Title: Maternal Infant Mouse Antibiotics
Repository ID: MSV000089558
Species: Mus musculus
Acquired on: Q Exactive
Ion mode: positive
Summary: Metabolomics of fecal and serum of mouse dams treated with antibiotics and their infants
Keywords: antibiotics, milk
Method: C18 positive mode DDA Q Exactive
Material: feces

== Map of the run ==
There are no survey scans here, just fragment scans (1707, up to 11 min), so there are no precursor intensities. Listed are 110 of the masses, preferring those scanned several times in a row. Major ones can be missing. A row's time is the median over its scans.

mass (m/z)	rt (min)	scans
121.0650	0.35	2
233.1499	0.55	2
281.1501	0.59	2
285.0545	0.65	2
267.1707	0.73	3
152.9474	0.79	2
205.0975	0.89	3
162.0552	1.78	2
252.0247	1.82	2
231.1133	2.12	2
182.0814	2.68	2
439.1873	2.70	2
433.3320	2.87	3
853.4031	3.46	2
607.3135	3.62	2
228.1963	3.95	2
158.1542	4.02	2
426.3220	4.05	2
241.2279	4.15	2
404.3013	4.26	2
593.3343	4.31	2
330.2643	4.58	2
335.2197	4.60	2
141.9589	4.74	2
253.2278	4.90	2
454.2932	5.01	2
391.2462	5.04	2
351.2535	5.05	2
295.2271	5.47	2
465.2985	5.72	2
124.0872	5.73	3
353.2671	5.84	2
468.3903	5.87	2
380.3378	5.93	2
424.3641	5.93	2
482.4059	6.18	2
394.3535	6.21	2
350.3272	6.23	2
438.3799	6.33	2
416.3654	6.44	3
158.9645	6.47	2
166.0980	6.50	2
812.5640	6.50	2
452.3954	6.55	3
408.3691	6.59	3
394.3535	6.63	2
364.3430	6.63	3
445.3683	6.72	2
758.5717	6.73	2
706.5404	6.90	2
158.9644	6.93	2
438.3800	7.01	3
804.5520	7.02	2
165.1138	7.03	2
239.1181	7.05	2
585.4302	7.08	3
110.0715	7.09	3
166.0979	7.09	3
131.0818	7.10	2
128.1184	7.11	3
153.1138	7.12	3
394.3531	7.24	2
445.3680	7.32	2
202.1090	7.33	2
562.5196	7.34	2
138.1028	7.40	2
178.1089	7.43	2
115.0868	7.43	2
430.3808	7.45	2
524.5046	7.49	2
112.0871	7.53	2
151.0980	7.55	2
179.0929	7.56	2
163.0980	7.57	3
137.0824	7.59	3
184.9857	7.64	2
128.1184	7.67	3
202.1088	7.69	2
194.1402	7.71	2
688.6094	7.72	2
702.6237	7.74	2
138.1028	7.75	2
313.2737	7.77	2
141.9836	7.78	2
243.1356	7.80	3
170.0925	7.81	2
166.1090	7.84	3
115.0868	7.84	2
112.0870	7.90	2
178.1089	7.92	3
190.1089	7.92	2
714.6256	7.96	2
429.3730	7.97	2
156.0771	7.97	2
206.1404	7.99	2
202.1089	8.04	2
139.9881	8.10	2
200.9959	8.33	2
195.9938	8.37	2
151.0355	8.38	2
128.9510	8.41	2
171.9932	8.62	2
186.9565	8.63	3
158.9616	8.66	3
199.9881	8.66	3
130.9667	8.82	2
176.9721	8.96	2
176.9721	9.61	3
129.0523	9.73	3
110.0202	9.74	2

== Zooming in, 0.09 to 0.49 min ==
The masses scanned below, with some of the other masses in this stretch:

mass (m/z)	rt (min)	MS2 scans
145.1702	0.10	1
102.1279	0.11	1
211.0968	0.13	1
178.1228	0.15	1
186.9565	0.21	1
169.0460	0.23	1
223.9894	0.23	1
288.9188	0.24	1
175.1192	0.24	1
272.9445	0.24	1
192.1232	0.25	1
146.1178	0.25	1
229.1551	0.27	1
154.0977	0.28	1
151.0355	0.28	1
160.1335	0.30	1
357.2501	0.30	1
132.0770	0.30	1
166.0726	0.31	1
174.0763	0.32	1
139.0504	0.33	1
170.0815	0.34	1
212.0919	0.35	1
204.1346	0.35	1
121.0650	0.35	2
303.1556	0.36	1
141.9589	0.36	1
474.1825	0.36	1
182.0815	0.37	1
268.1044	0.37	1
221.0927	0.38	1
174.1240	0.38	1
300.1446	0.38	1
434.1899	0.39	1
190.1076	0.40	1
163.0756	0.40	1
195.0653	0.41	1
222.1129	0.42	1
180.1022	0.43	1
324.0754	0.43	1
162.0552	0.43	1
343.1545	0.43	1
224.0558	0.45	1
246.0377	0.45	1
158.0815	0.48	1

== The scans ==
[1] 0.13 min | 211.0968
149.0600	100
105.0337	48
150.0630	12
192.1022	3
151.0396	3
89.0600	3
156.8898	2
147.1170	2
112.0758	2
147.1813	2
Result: C11H15O4+; most likely C11H14O4 as [M+H]+. No structure assigned. Likely class: Benzene and substituted derivatives.
Annotated peaks:
  m/z 149.0600 C9H9O2+ (loss of C2H6O2)
  m/z 105.0337 C7H5O+ (loss of C4H10O3)
Chance of each structure for C11H14O4 [M+H]+:
  2-(2-Hydroxyethoxy)ethyl benzoate, O=C(OCCOCCO)c1ccccc1, p=57%
  none of these, p=43%

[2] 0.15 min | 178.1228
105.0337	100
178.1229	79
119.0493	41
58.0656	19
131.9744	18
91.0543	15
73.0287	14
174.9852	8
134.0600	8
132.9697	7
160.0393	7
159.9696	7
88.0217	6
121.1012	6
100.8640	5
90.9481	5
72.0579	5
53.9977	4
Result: The ion is C11H16NO+.
Annotated peaks:
  m/z 178.1229 precursor
  m/z 134.0600 C8H8NO+ (loss of C3H8)
  m/z 121.1012 C9H13+ (loss of C2H3NO)
  m/z 119.0493 C8H7O+ (loss of C3H9N)
  m/z 105.0337 C7H5O+ (loss of C4H11N)
  m/z 91.0543 C7H7+ (loss of C4H9NO)
  m/z 58.0656 C3H8N+ (loss of C8H8O)
  m/z 53.9977 C2NO+ (loss of C9H16)

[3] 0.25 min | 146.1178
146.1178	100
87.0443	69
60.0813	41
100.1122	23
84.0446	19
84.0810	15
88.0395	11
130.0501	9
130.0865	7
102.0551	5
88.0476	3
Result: The ion is C7H16NO2+.
Annotated peaks:
  m/z 146.1178 precursor
  m/z 130.0865 C6H12NO2+ (loss of CH4)
  m/z 102.0551 C4H8NO2+ (loss of C3H8)
  m/z 100.1122 C6H14N+ (loss of CH2O2)
  m/z 88.0395 C3H6NO2+ (loss of C4H10)
  m/z 87.0443 C4H7O2+ (loss of C3H9N)
  m/z 84.0810 C5H10N+ (loss of C2H6O2)
  m/z 84.0446 C4H6NO+
  m/z 60.0813 C3H10N+ (loss of C4H6O2)

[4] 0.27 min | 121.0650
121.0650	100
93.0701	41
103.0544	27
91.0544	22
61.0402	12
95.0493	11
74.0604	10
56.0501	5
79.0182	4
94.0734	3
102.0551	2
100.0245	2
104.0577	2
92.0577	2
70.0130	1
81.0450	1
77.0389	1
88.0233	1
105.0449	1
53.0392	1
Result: The ion is C8H9O+.
Annotated peaks:
  m/z 121.0650 precursor
  m/z 103.0544 C8H7+ (loss of H2O)
  m/z 95.0493 C6H7O+ (loss of C2H2)
  m/z 93.0701 C7H9+ (loss of CO)
  m/z 91.0544 C7H7+ (loss of CH2O)
  m/z 79.0182 C5H3O+ (loss of C3H6)

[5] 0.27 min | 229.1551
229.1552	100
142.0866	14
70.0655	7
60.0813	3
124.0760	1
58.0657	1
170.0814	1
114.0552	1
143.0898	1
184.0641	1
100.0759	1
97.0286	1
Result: The ion is C11H21N2O3+. Likely class: Carboxylic acids and derivatives.
Annotated peaks:
  m/z 229.1552 precursor
  m/z 170.0814 C8H12NO3+ (loss of C3H9N)
  m/z 142.0866 C7H12NO2+ (loss of C4H9NO)
  m/z 124.0760 C7H10NO+ (loss of C4H11NO2)
  m/z 114.0552 C5H8NO2+ (loss of C6H13NO)
  m/z 100.0759 C5H10NO+ (loss of C6H11NO2)
  m/z 97.0286 C5H5O2+ (loss of C6H16N2O)
  m/z 70.0655 C4H8N+ (loss of C7H13NO3)
  m/z 60.0813 C3H10N+ (loss of C8H11NO3)
  m/z 58.0657 C3H8N+ (loss of C8H13NO3)

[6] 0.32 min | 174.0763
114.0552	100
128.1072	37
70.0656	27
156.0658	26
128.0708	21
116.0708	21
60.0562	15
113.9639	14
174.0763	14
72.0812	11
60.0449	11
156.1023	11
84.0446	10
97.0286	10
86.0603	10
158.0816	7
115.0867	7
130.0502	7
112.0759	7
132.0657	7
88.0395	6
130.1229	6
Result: The ion is C7H12NO4+.
Annotated peaks:
  m/z 174.0763 precursor
  m/z 156.0658 C7H10NO3+ (loss of H2O)
  m/z 132.0657 C5H10NO3+ (loss of C2H2O)
  m/z 130.0502 C5H8NO3+ (loss of C2H4O)
  m/z 128.0708 C6H10NO2+ (loss of CH2O2)
  m/z 116.0708 C5H10NO2+ (loss of C2H2O2)
  m/z 114.0552 C5H8NO2+ (loss of C2H4O2)
  m/z 112.0759 C6H10NO+ (loss of CH2O3)
  m/z 97.0286 C5H5O2+ (loss of C2H7NO2)
  m/z 88.0395 C3H6NO2+ (loss of C4H6O2)
  m/z 86.0603 C4H8NO+ (loss of C3H4O3)
  m/z 84.0446 C4H6NO+ (loss of C3H6O3)
  m/z 72.0812 C4H10N+ (loss of C3H2O4)
  m/z 70.0656 C4H8N+ (loss of C3H4O4)
  m/z 60.0449 C2H6NO+ (loss of C5H6O3)

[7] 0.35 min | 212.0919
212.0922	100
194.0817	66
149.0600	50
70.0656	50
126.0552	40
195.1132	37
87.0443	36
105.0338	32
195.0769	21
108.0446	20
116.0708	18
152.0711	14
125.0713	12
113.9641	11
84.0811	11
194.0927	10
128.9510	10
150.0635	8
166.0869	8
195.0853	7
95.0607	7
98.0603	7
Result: The ion is C10H14NO4+.
Annotated peaks:
  m/z 212.0922 precursor
  m/z 194.0817 C10H12NO3+ (loss of H2O)
  m/z 166.0869 C9H12NO2+ (loss of CH2O2)
  m/z 152.0711 C8H10NO2+ (loss of C2H4O2)
  m/z 149.0600 C9H9O2+ (loss of CH5NO2)
  m/z 126.0552 C6H8NO2+ (loss of C4H6O2)
  m/z 116.0708 C5H10NO2+ (loss of C5H4O2)
  m/z 108.0446 C6H6NO+ (loss of C4H8O3)
  m/z 105.0338 C7H5O+ (loss of C3H9NO3)
  m/z 98.0603 C5H8NO+ (loss of C5H6O3)
  m/z 87.0443 C4H7O2+ (loss of C6H7NO2)
  m/z 84.0811 C5H10N+ (loss of C5H4O4)
  m/z 70.0656 C4H8N+ (loss of C6H6O4)

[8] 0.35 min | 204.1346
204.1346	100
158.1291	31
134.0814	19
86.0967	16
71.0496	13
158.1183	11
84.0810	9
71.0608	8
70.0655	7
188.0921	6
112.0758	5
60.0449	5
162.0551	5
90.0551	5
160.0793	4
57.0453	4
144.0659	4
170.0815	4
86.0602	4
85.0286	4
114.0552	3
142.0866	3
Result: C8H18N3O3+; most likely C8H17N3O3 as [M+H]+. No structure assigned.
Annotated peaks:
  m/z 204.1346 precursor
  m/z 158.1291 C7H16N3O+ (loss of CH2O2)
  m/z 144.0659 C6H10NO3+ (loss of C2H8N2)
  m/z 142.0866 C7H12NO2+ (loss of CH6N2O)
  m/z 134.0814 C5H12NO3+ (loss of C3H6N2)
  m/z 114.0552 C5H8NO2+ (loss of C3H10N2O)
  m/z 112.0758 C6H10NO+ (loss of C2H8N2O2)
  m/z 90.0551 C3H8NO2+ (loss of C5H10N2O)
  m/z 86.0967 C5H12N+ (loss of C3H6N2O3)
  m/z 86.0602 C4H8NO+ (loss of C4H10N2O2)
  m/z 85.0286 C4H5O2+ (loss of C4H13N3O)
  m/z 84.0810 C5H10N+ (loss of C3H8N2O3)
  m/z 71.0608 C3H7N2+ (loss of C5H11NO3)
  m/z 71.0496 C4H7O+ (loss of C4H11N3O2)
  m/z 70.0655 C4H8N+ (loss of C4H10N2O3)
  m/z 60.0449 C2H6NO+ (loss of C6H12N2O2)
  m/z 57.0453 C2H5N2+ (loss of C6H13NO3)

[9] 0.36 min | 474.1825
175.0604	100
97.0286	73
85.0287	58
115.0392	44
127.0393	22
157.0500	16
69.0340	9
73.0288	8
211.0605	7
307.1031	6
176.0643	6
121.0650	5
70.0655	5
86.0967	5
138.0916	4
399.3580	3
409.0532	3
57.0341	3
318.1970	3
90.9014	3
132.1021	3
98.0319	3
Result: C17H32NO14+; most likely C17H28O14 as [M+NH4]+. No structure assigned. Likely class: Organooxygen compounds.
Annotated peaks:
  m/z 307.1031 C12H19O9+ (loss of C5H13NO5)
  m/z 211.0605 C10H11O5+
  m/z 175.0604 C7H11O5+
  m/z 157.0500 C7H9O4+
  m/z 127.0393 C6H7O3+
  m/z 121.0650 C8H9O+
  m/z 115.0392 C5H7O3+
  m/z 97.0286 C5H5O2+
  m/z 85.0287 C4H5O2+
  m/z 73.0288 C3H5O2+
  m/z 69.0340 C4H5O+

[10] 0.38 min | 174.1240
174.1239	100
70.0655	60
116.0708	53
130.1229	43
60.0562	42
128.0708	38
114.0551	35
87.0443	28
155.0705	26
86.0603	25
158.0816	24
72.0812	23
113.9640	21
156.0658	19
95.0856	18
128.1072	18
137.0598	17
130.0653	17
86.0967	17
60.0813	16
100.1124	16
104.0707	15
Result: C7H16N3O2+; most likely C7H15N3O2 as [M+H]+. No structure assigned.
Annotated peaks:
  m/z 174.1239 precursor
  m/z 128.0708 C6H10NO2+ (loss of CH6N2)
  m/z 116.0708 C5H10NO2+ (loss of C2H6N2)
  m/z 114.0551 C5H8NO2+ (loss of C2H8N2)
  m/z 104.0707 C4H10NO2+ (loss of C3H6N2)
  m/z 100.1124 C6H14N+ (loss of CH2N2O2)
  m/z 87.0443 C4H7O2+ (loss of C3H9N3)
  m/z 86.0967 C5H12N+ (loss of C2H4N2O2)
  m/z 86.0603 C4H8NO+ (loss of C3H8N2O)
  m/z 72.0812 C4H10N+ (loss of C3H6N2O2)
  m/z 70.0655 C4H8N+ (loss of C3H8N2O2)
  m/z 60.0813 C3H10N+ (loss of C4H6N2O2)

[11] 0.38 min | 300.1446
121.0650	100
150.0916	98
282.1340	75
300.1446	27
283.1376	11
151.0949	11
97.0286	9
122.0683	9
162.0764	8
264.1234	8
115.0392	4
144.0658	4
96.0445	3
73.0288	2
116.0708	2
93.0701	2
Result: C14H22NO6+; most likely C14H21NO6 as [M+H]+. No structure assigned.
Annotated peaks:
  m/z 300.1446 precursor
  m/z 282.1340 C14H20NO5+ (loss of H2O)
  m/z 264.1234 C14H18NO4+ (loss of 2 H2O)
  m/z 162.0764 C6H12NO4+ (loss of C8H10O2)
  m/z 150.0916 C9H12NO+ (loss of C5H10O5)
  m/z 144.0658 C6H10NO3+ (loss of C8H12O3)
  m/z 121.0650 C8H9O+ (loss of C6H13NO5)
  m/z 115.0392 C5H7O3+ (loss of C9H15NO3)
  m/z 97.0286 C5H5O2+
Chance of each structure for C14H21NO6 [M+H]+:
  OCC1OC(O)(CNCCc2ccc(O)cc2)C(O)C1O (in silico), p=7%
  O=C(CNCCc1ccc(O)cc1)C(O)C(O)C(O)CO (in silico), p=7%
  none of these, p=86%

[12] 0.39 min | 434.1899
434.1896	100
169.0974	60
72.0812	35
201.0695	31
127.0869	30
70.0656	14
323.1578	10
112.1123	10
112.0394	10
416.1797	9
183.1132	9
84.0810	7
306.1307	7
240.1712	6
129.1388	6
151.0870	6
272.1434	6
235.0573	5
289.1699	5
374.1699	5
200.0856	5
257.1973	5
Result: C17H32N5O4S2+; most likely C17H31N5O4S2 as [M+H]+. No structure assigned. Likely class: Carboxylic acids and derivatives.
Annotated peaks:
  m/z 434.1896 precursor
  m/z 416.1797 C17H30N5O3S2+ (loss of H2O)
  m/z 323.1578 C12H27N4O2S2+ (loss of C5H5NO2)
  m/z 306.1307 C12H24N3O2S2+ (loss of C5H8N2O2)
  m/z 289.1699 C12H25N4O2S+ (loss of C5H7NO2S)
  m/z 272.1434 C12H22N3O2S+ (loss of C5H10N2O2S)
  m/z 257.1973 C12H25N4O2+ (loss of C5H7NO2S2)
  m/z 240.1712 C12H22N3O2+ (loss of C5H10N2O2S2)
  m/z 200.0856 C8H14N3OS+
  m/z 183.1132 C9H15N2O2+
  m/z 169.0974 C8H13N2O2+
  m/z 151.0870 C8H11N2O+
  m/z 129.1388 C7H17N2+
  m/z 127.0869 C6H11N2O+
  m/z 112.1123 C7H14N+
  m/z 112.0394 C5H6NO2+
  m/z 84.0810 C5H10N+
  m/z 72.0812 C4H10N+
  m/z 70.0656 C4H8N+

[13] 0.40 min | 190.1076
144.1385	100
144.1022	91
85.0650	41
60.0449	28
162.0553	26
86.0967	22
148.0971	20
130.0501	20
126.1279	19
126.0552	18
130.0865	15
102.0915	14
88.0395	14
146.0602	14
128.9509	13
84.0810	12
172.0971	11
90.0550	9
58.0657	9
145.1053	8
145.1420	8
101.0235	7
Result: The ion is C8H16NO4+. Likely class: Carboxylic acids and derivatives.
Annotated peaks:
  m/z 172.0971 C8H14NO3+ (loss of H2O)
  m/z 148.0971 C6H14NO3+ (loss of C2H2O)
  m/z 144.1022 C7H14NO2+ (loss of CH2O2)
  m/z 130.0865 C6H12NO2+ (loss of C2H4O2)
  m/z 130.0501 C5H8NO3+ (loss of C3H8O)
  m/z 126.0552 C6H8NO2+
  m/z 102.0915 C5H12NO+ (loss of C3H4O3)
  m/z 101.0235 C4H5O3+ (loss of C4H11NO)
  m/z 90.0550 C3H8NO2+ (loss of C5H8O2)
  m/z 88.0395 C3H6NO2+ (loss of C5H10O2)
  m/z 86.0967 C5H12N+ (loss of C3H4O4)
  m/z 85.0650 C5H9O+ (loss of C3H7NO3)
  m/z 84.0810 C5H10N+ (loss of C3H6O4)
  m/z 60.0449 C2H6NO+ (loss of C6H10O3)
  m/z 58.0657 C3H8N+ (loss of C5H8O4)

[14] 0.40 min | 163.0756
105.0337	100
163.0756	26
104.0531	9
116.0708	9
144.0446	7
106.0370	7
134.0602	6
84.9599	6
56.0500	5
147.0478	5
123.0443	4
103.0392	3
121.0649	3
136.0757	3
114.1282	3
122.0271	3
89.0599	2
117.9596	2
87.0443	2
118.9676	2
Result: Tentatively Benzoylacetone, CC(=O)CC(=O)c1ccccc1 (C10H10O2, [M+H]+).
Annotated peaks:
  m/z 163.0756 precursor
  m/z 105.0337 C7H5O+ (loss of C3H6O)
Chance of each structure for C10H10O2 [M+H]+:
  Benzoylacetone, CC(=O)CC(=O)c1ccccc1, p=59%
  Allyl benzoate, C=CCOC(=O)c1ccccc1, p=3%
  none of these, p=38%

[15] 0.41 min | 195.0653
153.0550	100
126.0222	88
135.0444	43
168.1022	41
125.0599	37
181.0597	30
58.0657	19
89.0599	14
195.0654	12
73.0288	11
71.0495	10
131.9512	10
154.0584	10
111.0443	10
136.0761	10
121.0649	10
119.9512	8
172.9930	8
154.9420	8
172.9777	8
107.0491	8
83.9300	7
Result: C10H11O4+; most likely C10H10O4 as [M+H]+. No structure assigned. A better scan would help confirm this.
Annotated peaks:
  m/z 195.0654 precursor
  m/z 153.0550 C8H9O3+ (loss of C2H2O)
  m/z 135.0444 C8H7O2+ (loss of C2H4O2)
  m/z 125.0599 C7H9O2+ (loss of C3H2O2)
  m/z 121.0649 C8H9O+ (loss of C2H2O3)
  m/z 111.0443 C6H7O2+ (loss of C4H4O2)
  m/z 107.0491 C7H7O+ (loss of C3H4O3)
  m/z 73.0288 C3H5O2+ (loss of C7H6O2)
  m/z 71.0495 C4H7O+ (loss of C6H4O3)

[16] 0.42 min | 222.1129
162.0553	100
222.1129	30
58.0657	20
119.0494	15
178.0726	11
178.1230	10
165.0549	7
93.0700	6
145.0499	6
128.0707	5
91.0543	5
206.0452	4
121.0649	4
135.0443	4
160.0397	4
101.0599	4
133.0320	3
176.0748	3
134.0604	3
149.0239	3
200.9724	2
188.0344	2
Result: The ion is C12H16NO3+.
Annotated peaks:
  m/z 222.1129 precursor
  m/z 178.1230 C11H16NO+ (loss of CO2)
  m/z 165.0549 C9H9O3+ (loss of C3H7N)
  m/z 162.0553 C9H8NO2+ (loss of C3H8O)
  m/z 160.0397 C9H6NO2+
  m/z 135.0443 C8H7O2+ (loss of C4H9NO)
  m/z 128.0707 C6H10NO2+ (loss of C6H6O)
  m/z 121.0649 C8H9O+ (loss of C4H7NO2)
  m/z 119.0494 C8H7O+ (loss of C4H9NO2)
  m/z 93.0700 C7H9+ (loss of C5H7NO3)
  m/z 91.0543 C7H7+ (loss of C5H9NO3)
  m/z 58.0657 C3H8N+ (loss of C9H8O3)

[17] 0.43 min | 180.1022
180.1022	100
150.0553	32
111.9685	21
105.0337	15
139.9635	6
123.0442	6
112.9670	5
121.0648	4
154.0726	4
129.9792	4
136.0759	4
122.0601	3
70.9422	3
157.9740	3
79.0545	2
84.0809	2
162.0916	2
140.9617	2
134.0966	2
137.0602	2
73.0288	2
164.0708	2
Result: The ion is C10H14NO2+.
Annotated peaks:
  m/z 180.1022 precursor
  m/z 164.0708 C9H10NO2+ (loss of CH4)
  m/z 162.0916 C10H12NO+ (loss of H2O)
  m/z 150.0553 C8H8NO2+ (loss of C2H6)
  m/z 137.0602 C8H9O2+ (loss of C2H5N)
  m/z 136.0759 C8H10NO+ (loss of C2H4O)
  m/z 134.0966 C9H12N+ (loss of CH2O2)
  m/z 123.0442 C7H7O2+ (loss of C3H7N)
  m/z 122.0601 C7H8NO+ (loss of C3H6O)
  m/z 121.0648 C8H9O+ (loss of C2H5NO)
  m/z 105.0337 C7H5O+ (loss of C3H9NO)
  m/z 84.0809 C5H10N+ (loss of C5H4O2)
  m/z 79.0545 C6H7+ (loss of C4H7NO2)
  m/z 73.0288 C3H5O2+ (loss of C7H9N)

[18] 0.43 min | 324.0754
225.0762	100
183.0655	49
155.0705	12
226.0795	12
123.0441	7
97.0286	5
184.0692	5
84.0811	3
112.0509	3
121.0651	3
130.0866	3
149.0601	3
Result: Fragments with one fitting formula: 155.0705 C8H11O3+, 123.0441 C7H7O2+, 97.0286 C5H5O2+. Candidate ion formulas, none certain: C11H18NO8S+, score 0.38. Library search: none.

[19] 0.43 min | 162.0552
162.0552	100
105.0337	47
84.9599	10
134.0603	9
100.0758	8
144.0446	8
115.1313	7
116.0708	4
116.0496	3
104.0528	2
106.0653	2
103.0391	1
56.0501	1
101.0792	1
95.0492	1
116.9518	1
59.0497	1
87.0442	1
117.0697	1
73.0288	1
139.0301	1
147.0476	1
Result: The ion is C9H8NO2+.
Annotated peaks:
  m/z 162.0552 precursor
  m/z 144.0446 C9H6NO+ (loss of H2O)
  m/z 134.0603 C8H8NO+ (loss of CO)
  m/z 116.0496 C8H6N+ (loss of CH2O2)
  m/z 105.0337 C7H5O+ (loss of C2H3NO)

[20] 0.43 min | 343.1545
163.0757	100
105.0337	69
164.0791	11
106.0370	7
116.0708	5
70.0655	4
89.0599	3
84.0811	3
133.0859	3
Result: [M+H]+ of C20H22O5; probably Di(propylene glycol) dibenzoate, CC(COCC(C)OC(=O)c1ccccc1)OC(=O)c1ccccc1 or a near isomer. A better scan would help confirm this.
Annotated peaks:
  m/z 163.0757 C10H11O2+ (loss of C10H12O3)
  m/z 105.0337 C7H5O+
Chance of each structure for C20H22O5 [M+H]+:
  Di(propylene glycol) dibenzoate, CC(COCC(C)OC(=O)c1ccccc1)OC(=O)c1ccccc1, p=43%
  2-(2-benzoyloxypropoxy)propyl benzoate, CC(COC(=O)c1ccccc1)OCC(C)OC(=O)c1ccccc1, p=14%
  3-(3-benzoyloxypropoxy)propyl benzoate, O=C(OCCCOCCCOC(=O)c1ccccc1)c1ccccc1, p=7%
  2-(1-benzoyloxypropan-2-yloxy)propyl benzoate, CC(COC(=O)c1ccccc1)OC(C)COC(=O)c1ccccc1, p=4%
  none of these, p=32%

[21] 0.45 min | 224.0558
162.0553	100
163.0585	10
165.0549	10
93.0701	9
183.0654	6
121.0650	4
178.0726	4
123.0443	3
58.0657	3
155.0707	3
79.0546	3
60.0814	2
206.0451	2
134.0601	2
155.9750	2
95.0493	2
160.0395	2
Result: C10H10NO5+; most likely C10H9NO5 as [M+H]+. No structure assigned.
Annotated peaks:
  m/z 165.0549 C9H9O3+ (loss of CHNO2)
  m/z 162.0553 C9H8NO2+ (loss of CH2O3)
  m/z 121.0650 C8H9O+ (loss of C2HNO4)
  m/z 93.0701 C7H9+ (loss of C3HNO5)
Chance of each structure for C10H9NO5 [M+H]+:
  2,3-dihydro-3,5-dihydroxy-2-oxo-3-indoleacetic acid, O=C(O)CC1(O)C(=O)Nc2ccc(O)cc21, p=40%
  CC1(OC(=O)O)CC2=CC(=O)C(=O)C=C2N1, p=5%
  4,6-dihydroxy-2-oxo-1,3-dihydroquinoline-4-carboxylic acid, O=C1CC(O)(C(=O)O)c2cc(O)ccc2N1, p=4%
  none of these, p=51%

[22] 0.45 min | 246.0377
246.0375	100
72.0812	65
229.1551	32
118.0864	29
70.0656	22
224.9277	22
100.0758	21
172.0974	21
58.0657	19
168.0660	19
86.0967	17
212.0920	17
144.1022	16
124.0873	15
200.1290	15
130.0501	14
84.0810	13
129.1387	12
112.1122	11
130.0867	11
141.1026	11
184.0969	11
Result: Appears at about the same time as scan 21, and together they fit one molecule, C10H9NO5, as [M+H]+ there and [M+Na]+ here. That would make the ion C10H9NNaO5+.

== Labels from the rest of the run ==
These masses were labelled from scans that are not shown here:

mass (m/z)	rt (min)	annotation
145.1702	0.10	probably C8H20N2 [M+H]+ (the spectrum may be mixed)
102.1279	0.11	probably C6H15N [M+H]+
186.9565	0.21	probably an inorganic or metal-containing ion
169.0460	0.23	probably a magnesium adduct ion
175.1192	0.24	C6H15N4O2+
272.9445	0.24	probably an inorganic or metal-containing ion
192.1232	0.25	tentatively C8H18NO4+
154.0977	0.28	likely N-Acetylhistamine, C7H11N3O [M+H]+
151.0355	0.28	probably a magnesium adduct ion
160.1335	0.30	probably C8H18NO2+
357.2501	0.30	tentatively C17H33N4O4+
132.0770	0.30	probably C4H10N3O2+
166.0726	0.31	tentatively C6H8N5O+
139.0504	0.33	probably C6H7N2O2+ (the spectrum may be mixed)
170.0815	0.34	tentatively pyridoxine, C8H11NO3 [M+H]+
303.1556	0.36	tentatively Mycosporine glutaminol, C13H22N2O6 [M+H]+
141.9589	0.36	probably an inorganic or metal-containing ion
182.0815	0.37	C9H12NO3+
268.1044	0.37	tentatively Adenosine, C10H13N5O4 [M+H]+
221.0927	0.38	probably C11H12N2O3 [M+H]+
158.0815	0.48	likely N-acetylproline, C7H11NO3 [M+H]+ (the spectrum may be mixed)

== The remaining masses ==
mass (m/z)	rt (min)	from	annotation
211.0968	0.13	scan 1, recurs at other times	probably C11H14O4 [M+H]+ (perhaps background, or a peak's tail)
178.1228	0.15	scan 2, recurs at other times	C11H16NO+ (perhaps background, or a peak's tail)
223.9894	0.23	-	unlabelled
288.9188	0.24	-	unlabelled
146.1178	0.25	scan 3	C7H16NO2+
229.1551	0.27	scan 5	C11H21N2O3+
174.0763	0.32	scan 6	C7H12NO4+
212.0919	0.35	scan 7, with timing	probably [M+NH4]+ of the molecule that gives 195.0653 (C10H10O4)
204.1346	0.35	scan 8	probably C8H17N3O3 [M+H]+
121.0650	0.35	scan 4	C8H9O+
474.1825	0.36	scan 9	probably C17H28O14 [M+NH4]+
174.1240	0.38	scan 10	probably C7H15N3O2 [M+H]+
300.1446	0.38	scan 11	probably C14H21NO6 [M+H]+
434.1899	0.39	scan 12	probably C17H31N5O4S2 [M+H]+
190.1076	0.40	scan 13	C8H16NO4+
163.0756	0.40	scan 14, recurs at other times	tentatively Benzoylacetone, C10H10O2 [M+H]+ (perhaps background, or a peak's tail)
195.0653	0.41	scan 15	probably C10H10O4 [M+H]+
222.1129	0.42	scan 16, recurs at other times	C12H16NO3+ (perhaps background, or a peak's tail)
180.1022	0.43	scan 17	C10H14NO2+
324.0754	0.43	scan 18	unlabelled
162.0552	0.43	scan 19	C9H8NO2+
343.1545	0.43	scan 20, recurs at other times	likely Di(propylene glycol) dibenzoate or an isomer, C20H22O5 [M+H]+, usually a lab contaminant (perhaps background, or a peak's tail)
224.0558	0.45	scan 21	probably C10H9NO5 [M+H]+
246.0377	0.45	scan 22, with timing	probably [M+Na]+ of the molecule that gives 224.0558 (C10H9NO5)

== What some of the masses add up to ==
- At 0.41 min, 2 masses probably come from one molecule, C10H10O4: 195.0653 [M+H]+ and 212.0919 [M+NH4]+.
- At 0.45 min, 2 masses probably come from one molecule, C10H9NO5: 224.0558 [M+H]+ and 246.0377 [M+Na]+.